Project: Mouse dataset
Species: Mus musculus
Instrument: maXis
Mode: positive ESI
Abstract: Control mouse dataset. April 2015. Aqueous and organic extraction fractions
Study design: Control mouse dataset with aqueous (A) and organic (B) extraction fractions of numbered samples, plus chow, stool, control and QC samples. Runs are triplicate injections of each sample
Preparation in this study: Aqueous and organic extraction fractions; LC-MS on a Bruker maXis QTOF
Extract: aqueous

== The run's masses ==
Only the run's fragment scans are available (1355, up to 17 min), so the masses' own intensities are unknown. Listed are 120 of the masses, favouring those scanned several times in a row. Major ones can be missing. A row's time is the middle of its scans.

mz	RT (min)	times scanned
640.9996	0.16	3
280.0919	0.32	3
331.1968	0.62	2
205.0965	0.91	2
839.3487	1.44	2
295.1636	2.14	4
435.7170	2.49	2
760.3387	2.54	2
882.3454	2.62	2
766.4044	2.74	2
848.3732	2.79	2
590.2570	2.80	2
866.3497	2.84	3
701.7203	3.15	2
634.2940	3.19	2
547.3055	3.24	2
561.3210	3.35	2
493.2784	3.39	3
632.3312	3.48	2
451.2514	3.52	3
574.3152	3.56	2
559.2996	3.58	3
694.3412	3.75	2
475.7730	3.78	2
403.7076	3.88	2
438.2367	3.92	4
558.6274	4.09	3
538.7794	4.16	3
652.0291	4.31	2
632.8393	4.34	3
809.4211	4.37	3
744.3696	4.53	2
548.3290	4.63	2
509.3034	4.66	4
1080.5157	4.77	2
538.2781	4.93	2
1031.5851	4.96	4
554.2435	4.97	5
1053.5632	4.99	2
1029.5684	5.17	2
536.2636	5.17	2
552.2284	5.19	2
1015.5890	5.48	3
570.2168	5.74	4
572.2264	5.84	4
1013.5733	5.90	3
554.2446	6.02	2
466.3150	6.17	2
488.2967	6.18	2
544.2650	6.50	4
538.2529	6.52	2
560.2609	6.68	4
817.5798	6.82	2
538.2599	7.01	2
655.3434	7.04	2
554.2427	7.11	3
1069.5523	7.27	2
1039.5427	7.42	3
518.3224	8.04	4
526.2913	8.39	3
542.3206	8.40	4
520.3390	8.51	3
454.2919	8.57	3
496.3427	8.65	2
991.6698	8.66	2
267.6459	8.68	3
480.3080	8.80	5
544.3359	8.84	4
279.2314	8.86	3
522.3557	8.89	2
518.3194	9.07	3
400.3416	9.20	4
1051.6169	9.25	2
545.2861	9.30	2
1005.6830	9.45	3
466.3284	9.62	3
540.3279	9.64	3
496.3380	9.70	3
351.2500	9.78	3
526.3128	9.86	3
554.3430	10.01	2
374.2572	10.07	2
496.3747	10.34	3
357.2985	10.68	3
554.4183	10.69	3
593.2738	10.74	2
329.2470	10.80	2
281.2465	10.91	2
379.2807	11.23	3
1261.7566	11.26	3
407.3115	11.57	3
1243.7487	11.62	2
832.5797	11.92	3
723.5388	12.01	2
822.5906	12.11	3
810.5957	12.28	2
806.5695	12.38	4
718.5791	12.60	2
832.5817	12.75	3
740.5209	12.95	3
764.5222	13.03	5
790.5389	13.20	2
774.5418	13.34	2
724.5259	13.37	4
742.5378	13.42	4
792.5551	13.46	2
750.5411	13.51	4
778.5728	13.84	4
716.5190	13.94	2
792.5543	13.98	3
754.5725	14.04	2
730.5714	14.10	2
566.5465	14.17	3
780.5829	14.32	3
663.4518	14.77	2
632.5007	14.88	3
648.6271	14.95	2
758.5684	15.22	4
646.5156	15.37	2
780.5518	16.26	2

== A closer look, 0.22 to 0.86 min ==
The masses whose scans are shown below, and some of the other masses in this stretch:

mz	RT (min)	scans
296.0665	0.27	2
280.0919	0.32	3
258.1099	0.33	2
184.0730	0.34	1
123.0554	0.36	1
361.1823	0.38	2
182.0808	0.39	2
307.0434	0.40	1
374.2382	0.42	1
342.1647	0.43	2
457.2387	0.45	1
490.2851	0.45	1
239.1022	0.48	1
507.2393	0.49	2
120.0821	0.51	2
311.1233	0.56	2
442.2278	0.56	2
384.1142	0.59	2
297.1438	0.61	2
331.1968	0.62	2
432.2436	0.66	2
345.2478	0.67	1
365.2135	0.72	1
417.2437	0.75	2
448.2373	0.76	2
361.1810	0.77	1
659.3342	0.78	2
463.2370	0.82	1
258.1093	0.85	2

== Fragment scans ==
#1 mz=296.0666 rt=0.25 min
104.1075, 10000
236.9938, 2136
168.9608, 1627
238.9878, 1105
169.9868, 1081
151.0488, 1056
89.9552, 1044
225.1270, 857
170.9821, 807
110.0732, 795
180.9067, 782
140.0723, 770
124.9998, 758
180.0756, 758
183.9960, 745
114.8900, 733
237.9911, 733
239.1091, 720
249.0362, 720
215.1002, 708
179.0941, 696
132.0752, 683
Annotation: Mass differences fit C3H9N to 236.9938. By mass alone: 104.1075 C5H14NO+. Commonly read as 104.1075 (choline), though other structures fit.

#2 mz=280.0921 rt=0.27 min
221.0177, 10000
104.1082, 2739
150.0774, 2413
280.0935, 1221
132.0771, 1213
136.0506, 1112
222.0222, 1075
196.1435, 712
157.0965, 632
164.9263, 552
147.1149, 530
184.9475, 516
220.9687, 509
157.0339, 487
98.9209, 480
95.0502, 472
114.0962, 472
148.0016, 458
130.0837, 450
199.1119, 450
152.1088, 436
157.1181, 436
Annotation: Mass differences fit C3H9N to 221.0177. Tentatively Glycero-3-phosphocholine, C[N+](C)(C)CCOP(=O)([O-])OCC(O)CO (C8H20NO6P, [M+Na]+). Class: Glycerophospholipids.
Structure candidates for C8H20NO6P [M+Na]+, most likely first: Glycero-3-phosphocholine, C[N+](C)(C)CCOP(=O)([O-])OCC(O)CO 0.58; beta-glycerylphosphocholine, C[N+](C)(C)CCOP(=O)([O-])OC(CO)CO 0.14; none of these 0.28

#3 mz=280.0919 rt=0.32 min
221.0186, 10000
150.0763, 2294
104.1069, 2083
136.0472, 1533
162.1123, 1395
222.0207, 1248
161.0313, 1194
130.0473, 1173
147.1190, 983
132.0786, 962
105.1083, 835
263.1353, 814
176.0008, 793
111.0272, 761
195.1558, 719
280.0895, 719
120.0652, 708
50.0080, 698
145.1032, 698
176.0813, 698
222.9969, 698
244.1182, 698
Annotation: Mass differences fit C3H9N to 221.0186. Tentatively Glycero-3-phosphocholine, C[N+](C)(C)CCOP(=O)([O-])OCC(O)CO (C8H20NO6P, [M+Na]+). Class: Glycerophospholipids. A better scan would help confirm this.
Structure candidates for C8H20NO6P [M+Na]+, most likely first: Glycero-3-phosphocholine, C[N+](C)(C)CCOP(=O)([O-])OCC(O)CO 0.54; beta-glycerylphosphocholine, C[N+](C)(C)CCOP(=O)([O-])OC(CO)CO 0.10; none of these 0.36

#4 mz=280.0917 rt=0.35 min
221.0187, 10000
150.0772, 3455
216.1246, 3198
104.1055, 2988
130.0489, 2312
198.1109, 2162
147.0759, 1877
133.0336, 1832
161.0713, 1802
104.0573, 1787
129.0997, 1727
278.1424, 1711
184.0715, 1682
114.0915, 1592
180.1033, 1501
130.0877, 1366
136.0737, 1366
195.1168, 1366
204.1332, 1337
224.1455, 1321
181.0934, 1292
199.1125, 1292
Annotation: Mass differences fit C3H9N to 221.0187. Best ion formula, uncertain: C8H20NNaO6P+. A better scan would help confirm this.

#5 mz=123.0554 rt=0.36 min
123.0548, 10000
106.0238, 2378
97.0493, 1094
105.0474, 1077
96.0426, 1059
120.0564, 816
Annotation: C6H7N2O+; most likely C6H6N2O as [M+H]+. No structure assigned.

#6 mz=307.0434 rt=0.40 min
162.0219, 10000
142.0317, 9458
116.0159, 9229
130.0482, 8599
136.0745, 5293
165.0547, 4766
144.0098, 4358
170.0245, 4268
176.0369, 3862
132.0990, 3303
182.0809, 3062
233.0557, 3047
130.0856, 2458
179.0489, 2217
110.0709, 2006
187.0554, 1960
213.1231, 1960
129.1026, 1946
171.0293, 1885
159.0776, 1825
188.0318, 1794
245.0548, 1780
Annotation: Not annotated.

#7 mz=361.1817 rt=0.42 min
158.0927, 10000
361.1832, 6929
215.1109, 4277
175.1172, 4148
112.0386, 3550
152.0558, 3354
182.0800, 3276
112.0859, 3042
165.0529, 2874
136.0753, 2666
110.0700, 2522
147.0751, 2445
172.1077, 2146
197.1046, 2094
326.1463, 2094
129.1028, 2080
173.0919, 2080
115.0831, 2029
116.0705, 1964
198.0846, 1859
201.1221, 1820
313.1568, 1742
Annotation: C13H25N6O6+; most likely C13H24N6O6 as [M+H]+. No structure assigned. A better scan would help confirm this.

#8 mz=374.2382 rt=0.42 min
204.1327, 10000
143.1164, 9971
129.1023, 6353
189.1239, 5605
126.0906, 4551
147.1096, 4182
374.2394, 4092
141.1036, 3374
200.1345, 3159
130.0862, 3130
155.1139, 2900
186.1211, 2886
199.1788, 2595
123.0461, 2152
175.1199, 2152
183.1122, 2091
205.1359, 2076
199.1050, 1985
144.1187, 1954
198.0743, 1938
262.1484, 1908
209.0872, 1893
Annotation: By mass alone: 129.1023 C6H13N2O+.

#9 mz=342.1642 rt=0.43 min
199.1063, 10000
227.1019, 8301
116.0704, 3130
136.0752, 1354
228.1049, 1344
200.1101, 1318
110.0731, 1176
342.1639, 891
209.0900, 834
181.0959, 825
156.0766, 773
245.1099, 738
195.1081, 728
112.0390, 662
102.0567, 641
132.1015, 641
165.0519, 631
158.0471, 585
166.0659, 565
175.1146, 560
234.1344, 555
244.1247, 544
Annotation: Peaks explained: 227.1019 C10H15N2O4+, 199.1063 C9H15N2O3+, 136.0752 C8H10NO+, 116.0704 C5H10NO2+. C15H24N3O6+; most likely C15H23N3O6 as [M+H]+. No structure assigned.
Structure candidates for C15H23N3O6 [M+H]+, most likely first: Pro-Glu-Pro, O=C(O)CCC(NC(=O)C1CCCN1)C(=O)N1CCCC1C(=O)O 0.24; none of these 0.76

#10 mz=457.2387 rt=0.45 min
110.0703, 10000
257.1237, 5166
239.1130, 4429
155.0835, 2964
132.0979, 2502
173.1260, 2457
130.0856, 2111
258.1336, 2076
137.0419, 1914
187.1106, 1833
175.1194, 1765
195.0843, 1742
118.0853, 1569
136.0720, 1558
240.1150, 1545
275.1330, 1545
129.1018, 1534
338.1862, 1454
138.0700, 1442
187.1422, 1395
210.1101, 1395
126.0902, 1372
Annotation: By mass alone: 118.0853 C5H12NO2+.

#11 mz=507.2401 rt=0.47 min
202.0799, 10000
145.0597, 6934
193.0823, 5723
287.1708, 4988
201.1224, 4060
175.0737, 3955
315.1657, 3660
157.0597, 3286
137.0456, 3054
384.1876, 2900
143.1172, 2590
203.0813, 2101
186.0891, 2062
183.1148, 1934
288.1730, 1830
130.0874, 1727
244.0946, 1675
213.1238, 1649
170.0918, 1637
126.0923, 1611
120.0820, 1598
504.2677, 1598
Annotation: By mass alone: 157.0597 C6H9N2O3+, 145.0597 C5H9N2O3+.

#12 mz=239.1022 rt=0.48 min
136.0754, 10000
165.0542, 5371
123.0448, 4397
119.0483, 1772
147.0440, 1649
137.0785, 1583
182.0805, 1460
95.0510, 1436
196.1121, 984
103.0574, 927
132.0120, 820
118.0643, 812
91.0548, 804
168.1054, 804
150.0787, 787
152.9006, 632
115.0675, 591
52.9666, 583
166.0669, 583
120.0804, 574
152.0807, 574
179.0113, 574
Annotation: Assigned ions: 165.0542 C9H9O3+, 136.0754 C8H10NO+, 119.0483 C8H7O+. Tentatively Gly-Tyr, NCC(=O)NC(Cc1ccc(O)cc1)C(=O)O or a related isomer (C11H14N2O4, [M+H]+). Class: Carboxylic acids and derivatives.

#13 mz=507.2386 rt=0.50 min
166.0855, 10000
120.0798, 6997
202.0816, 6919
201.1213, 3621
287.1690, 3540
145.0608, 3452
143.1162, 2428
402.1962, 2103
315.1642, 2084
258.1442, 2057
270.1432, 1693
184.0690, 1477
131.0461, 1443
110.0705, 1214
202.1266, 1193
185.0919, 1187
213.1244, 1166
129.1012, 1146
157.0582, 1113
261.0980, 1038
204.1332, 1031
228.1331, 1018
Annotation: By mass alone: 120.0798 C8H10N+. Commonly read as 120.0798 (phenylalanine immonium), though other structures fit.

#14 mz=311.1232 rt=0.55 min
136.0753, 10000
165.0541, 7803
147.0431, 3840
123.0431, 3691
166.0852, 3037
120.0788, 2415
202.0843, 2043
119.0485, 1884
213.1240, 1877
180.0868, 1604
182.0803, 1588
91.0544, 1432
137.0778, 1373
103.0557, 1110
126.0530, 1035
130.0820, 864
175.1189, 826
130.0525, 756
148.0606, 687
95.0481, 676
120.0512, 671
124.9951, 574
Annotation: Mass differences fit C5H7NO3 to 182.0803. Likely Glutamyltyrosine, NC(CCC(=O)NC(Cc1ccc(O)cc1)C(=O)O)C(=O)O (C14H18N2O6, [M+H]+). Class: Carboxylic acids and derivatives.
Structure candidates for C14H18N2O6 [M+H]+, most likely first: Glutamyltyrosine, NC(CCC(=O)NC(Cc1ccc(O)cc1)C(=O)O)C(=O)O 0.89; none of these 0.11

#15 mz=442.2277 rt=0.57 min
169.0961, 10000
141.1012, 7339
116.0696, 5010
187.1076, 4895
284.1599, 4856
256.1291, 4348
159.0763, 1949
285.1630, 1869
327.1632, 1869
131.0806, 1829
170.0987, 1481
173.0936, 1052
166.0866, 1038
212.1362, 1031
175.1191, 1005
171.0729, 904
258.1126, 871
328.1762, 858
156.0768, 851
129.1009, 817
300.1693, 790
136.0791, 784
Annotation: Assigned product ions: 169.0961 C8H13N2O2+, 141.1012 C7H13N2O+, 116.0696 C5H10NO2+. C19H32N5O7+; most likely C19H31N5O7 as [M+H]+. No structure assigned. Class: Polypeptides.
Structure candidates for C19H31N5O7 [M+H]+, most likely first: CC(N)C(=O)NC(CO)C(=O)N1CCCC1C(=O)NC(C)C(=O)N1CCCC1C(=O)O (in silico) 0.11; CC(NC(=O)C1CCCN1C(=O)C(C)NC(=O)C(N)CO)C(=O)N1CCCC1C(=O)O (in silico) 0.06; none of these 0.83

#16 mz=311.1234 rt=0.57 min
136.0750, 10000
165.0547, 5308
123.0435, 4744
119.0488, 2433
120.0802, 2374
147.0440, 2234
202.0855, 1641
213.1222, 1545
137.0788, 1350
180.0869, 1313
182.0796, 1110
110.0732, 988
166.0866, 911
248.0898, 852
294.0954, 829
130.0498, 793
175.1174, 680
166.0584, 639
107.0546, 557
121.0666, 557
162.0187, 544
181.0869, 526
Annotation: Mass differences fit C5H7NO3 to 182.0796. Fragments: 165.0547 C9H9O3+, 136.0750 C8H10NO+, 123.0435 C7H7O2+. Likely Glutamyltyrosine, NC(CCC(=O)NC(Cc1ccc(O)cc1)C(=O)O)C(=O)O (C14H18N2O6, [M+H]+). Class: Carboxylic acids and derivatives.
Structure candidates for C14H18N2O6 [M+H]+, most likely first: Glutamyltyrosine, NC(CCC(=O)NC(Cc1ccc(O)cc1)C(=O)O)C(=O)O 0.89; none of these 0.11

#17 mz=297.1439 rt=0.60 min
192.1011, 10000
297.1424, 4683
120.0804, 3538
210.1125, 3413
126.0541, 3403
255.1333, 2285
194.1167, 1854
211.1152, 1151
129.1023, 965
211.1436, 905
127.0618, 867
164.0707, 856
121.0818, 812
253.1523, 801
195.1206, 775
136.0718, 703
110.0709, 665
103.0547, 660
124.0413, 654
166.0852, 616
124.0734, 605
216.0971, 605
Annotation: Mass differences fit C2H2O to 255.1333. Assigned product ions: 255.1333 C12H19N2O4+, 210.1125 C11H16NO3+, 194.1167 C11H16NO2+, 192.1011 C11H14NO2+, 126.0541 C6H8NO2+, 120.0804 C8H10N+. Best ion formula, uncertain: C14H21N2O5+.
Structure candidates for C14H20N2O5 [M+H]+, most likely first: CC(=O)NC(CCCCn1cc(O)c(=O)cc1C)C(=O)O (in silico) 0.09; CC(=O)NC(CCCCn1ccc(=O)c(O)c1C)C(=O)O (in silico) 0.04; none of these 0.87

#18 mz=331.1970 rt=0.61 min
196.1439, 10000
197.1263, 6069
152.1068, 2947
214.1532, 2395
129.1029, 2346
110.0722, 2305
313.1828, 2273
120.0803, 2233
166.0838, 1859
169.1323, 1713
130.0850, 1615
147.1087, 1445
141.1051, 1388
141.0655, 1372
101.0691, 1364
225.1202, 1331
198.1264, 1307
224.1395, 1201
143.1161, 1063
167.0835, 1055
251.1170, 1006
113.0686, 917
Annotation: By mass alone: 129.1029 C6H13N2O+, 120.0803 C8H10N+. Commonly read as 120.0803 (phenylalanine immonium), though other structures fit.

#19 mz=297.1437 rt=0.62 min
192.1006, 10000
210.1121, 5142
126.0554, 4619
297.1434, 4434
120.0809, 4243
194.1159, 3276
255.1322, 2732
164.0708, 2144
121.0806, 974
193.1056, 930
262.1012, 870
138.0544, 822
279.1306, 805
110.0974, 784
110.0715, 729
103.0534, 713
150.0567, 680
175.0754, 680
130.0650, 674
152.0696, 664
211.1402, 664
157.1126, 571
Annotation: Fragments: 210.1121 C11H16NO3+, 192.1006 C11H14NO2+, 126.0554 C6H8NO2+. Best ion formula, uncertain: C14H21N2O5+.
Structure candidates for C14H20N2O5 [M+H]+, most likely first: CC(=O)NC(CCCCn1cc(O)c(=O)cc1C)C(=O)O (in silico) 0.09; CC(=O)NC(CCCCn1ccc(=O)c(O)c1C)C(=O)O (in silico) 0.04; none of these 0.87

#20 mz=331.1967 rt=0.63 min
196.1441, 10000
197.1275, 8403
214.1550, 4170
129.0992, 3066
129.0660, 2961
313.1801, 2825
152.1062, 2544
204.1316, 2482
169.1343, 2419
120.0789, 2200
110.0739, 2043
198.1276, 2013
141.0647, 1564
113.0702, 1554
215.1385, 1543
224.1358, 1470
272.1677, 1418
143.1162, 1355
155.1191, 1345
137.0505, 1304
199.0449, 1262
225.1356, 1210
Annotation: Fragments: 214.1550 C10H20N3O2+, 197.1275 C10H17N2O2+, 196.1441 C10H18N3O+, 129.0660 C5H9N2O2+. Best ion formula, uncertain: C14H27N4O5+.

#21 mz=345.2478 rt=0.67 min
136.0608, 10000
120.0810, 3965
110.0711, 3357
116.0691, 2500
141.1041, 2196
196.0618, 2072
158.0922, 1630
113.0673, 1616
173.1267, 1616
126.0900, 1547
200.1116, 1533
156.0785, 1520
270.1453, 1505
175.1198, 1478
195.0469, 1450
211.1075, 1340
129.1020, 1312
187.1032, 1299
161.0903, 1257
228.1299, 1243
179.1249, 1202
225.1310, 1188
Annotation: By mass alone: 161.0903 C6H13N2O3+, 120.0810 C8H10N+, 116.0691 C5H10NO2+. Commonly read as 120.0810 (phenylalanine immonium), though other structures fit.

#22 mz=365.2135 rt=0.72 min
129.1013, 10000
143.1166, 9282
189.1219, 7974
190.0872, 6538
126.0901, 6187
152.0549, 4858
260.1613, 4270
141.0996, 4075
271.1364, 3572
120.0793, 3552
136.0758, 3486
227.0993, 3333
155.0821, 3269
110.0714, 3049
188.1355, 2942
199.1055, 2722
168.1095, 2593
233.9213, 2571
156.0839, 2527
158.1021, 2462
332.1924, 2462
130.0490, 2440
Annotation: By mass alone: 136.0758 C8H10NO+, 130.0490 C5H8NO3+. Commonly read as 136.0758 (tyrosine immonium), though other structures fit.

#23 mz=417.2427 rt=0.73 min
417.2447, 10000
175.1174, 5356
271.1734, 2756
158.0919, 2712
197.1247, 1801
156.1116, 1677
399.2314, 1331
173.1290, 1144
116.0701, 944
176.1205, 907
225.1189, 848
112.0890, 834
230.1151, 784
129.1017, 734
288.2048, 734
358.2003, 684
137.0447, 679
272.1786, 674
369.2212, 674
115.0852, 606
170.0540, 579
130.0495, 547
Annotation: Mass differences fit H2O to 399.2314. Peaks explained: 271.1734 C12H23N4O3+, 197.1247 C5H17N4O4+, 175.1174 C6H15N4O2+, 158.0919 C6H12N3O2+. Best ion formula, uncertain: C17H33N6O6+.
Structure candidates for C17H32N6O6 [M+H]+, most likely first: CC(C)CC(NC(=O)CCC(N)C(=O)O)C(=O)NC(CCCN=C(N)N)C(=O)O 0.15; glutamylisoleucylarginine, CCC(C)C(NC(=O)C(N)CCC(=O)O)C(=O)NC(CCCN=C(N)N)C(=O)O 0.06; none of these 0.79

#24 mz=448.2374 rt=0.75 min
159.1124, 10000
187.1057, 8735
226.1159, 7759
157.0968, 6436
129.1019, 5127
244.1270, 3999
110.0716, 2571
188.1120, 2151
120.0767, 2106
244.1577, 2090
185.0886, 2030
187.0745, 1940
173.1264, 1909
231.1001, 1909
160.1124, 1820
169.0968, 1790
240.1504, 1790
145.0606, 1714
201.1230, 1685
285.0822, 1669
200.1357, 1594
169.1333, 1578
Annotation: By mass alone: 160.1124 C11H14N+.

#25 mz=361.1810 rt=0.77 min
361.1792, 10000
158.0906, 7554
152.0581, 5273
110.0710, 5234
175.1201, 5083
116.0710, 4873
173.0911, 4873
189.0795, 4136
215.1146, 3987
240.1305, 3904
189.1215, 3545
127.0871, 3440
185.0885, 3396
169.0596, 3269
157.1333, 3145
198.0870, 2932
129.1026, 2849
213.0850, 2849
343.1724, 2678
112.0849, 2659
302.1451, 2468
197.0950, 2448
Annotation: By mass alone: 169.0596 C7H9N2O3+, 129.1026 C6H13N2O+, 127.0871 C6H11N2O+, 116.0710 C5H10NO2+.

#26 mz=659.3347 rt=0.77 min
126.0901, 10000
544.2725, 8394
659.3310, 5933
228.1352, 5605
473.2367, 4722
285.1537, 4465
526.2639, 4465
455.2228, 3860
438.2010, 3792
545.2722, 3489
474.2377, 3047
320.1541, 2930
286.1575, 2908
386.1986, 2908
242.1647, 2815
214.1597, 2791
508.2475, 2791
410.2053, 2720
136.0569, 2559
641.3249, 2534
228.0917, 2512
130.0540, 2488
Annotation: Mass differences fit H2O to 641.3249. Candidate ion formulas, none certain: C31H51N2O13+ 0.22.

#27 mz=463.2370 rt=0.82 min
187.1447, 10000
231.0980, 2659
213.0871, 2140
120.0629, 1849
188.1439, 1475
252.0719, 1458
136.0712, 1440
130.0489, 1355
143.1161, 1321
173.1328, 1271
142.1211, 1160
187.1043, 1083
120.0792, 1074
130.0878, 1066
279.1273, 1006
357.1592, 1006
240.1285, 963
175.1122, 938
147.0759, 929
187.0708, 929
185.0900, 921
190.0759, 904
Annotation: By mass alone: 173.1328 C13H17+, 130.0489 C5H8NO3+.

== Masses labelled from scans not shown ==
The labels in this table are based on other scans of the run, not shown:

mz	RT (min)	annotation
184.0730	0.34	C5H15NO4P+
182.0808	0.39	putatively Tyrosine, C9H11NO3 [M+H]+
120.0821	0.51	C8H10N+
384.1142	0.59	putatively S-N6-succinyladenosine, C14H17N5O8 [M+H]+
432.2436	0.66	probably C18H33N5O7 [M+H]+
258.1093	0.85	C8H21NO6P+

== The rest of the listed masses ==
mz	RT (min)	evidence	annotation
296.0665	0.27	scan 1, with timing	probably [M+K]+ of the molecule that gives 280.0919 (tentatively Glycero-3-phosphocholine)
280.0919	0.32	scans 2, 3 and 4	tentatively Glycero-3-phosphocholine, C8H20NO6P [M+Na]+
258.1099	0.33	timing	probably [M+H]+ of the molecule that gives 280.0919 (tentatively Glycero-3-phosphocholine)
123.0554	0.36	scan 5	probably C6H6N2O [M+H]+
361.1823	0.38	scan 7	probably C13H24N6O6 [M+H]+
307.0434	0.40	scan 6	unknown
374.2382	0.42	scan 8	unknown
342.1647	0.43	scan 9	probably C15H23N3O6 [M+H]+
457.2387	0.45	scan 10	unknown
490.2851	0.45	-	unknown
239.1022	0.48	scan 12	tentatively Gly-Tyr or an isomer, C11H14N2O4 [M+H]+
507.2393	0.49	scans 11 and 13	unknown
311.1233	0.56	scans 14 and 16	likely Glutamyltyrosine, C14H18N2O6 [M+H]+
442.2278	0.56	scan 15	probably C19H31N5O7 [M+H]+
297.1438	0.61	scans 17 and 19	tentatively C14H21N2O5+
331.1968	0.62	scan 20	tentatively C14H27N4O5+
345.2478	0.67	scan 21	unknown
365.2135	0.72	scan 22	unknown
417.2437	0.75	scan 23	tentatively C17H33N6O6+
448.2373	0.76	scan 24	unknown
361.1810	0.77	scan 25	unknown
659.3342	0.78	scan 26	unknown
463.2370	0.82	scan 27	unknown

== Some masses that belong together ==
- At 0.32 min, 3 masses probably come from one molecule, tentatively Glycero-3-phosphocholine (C8H20NO6P): 280.0919 [M+Na]+, 258.1099 [M+H]+ and 296.0665 [M+K]+.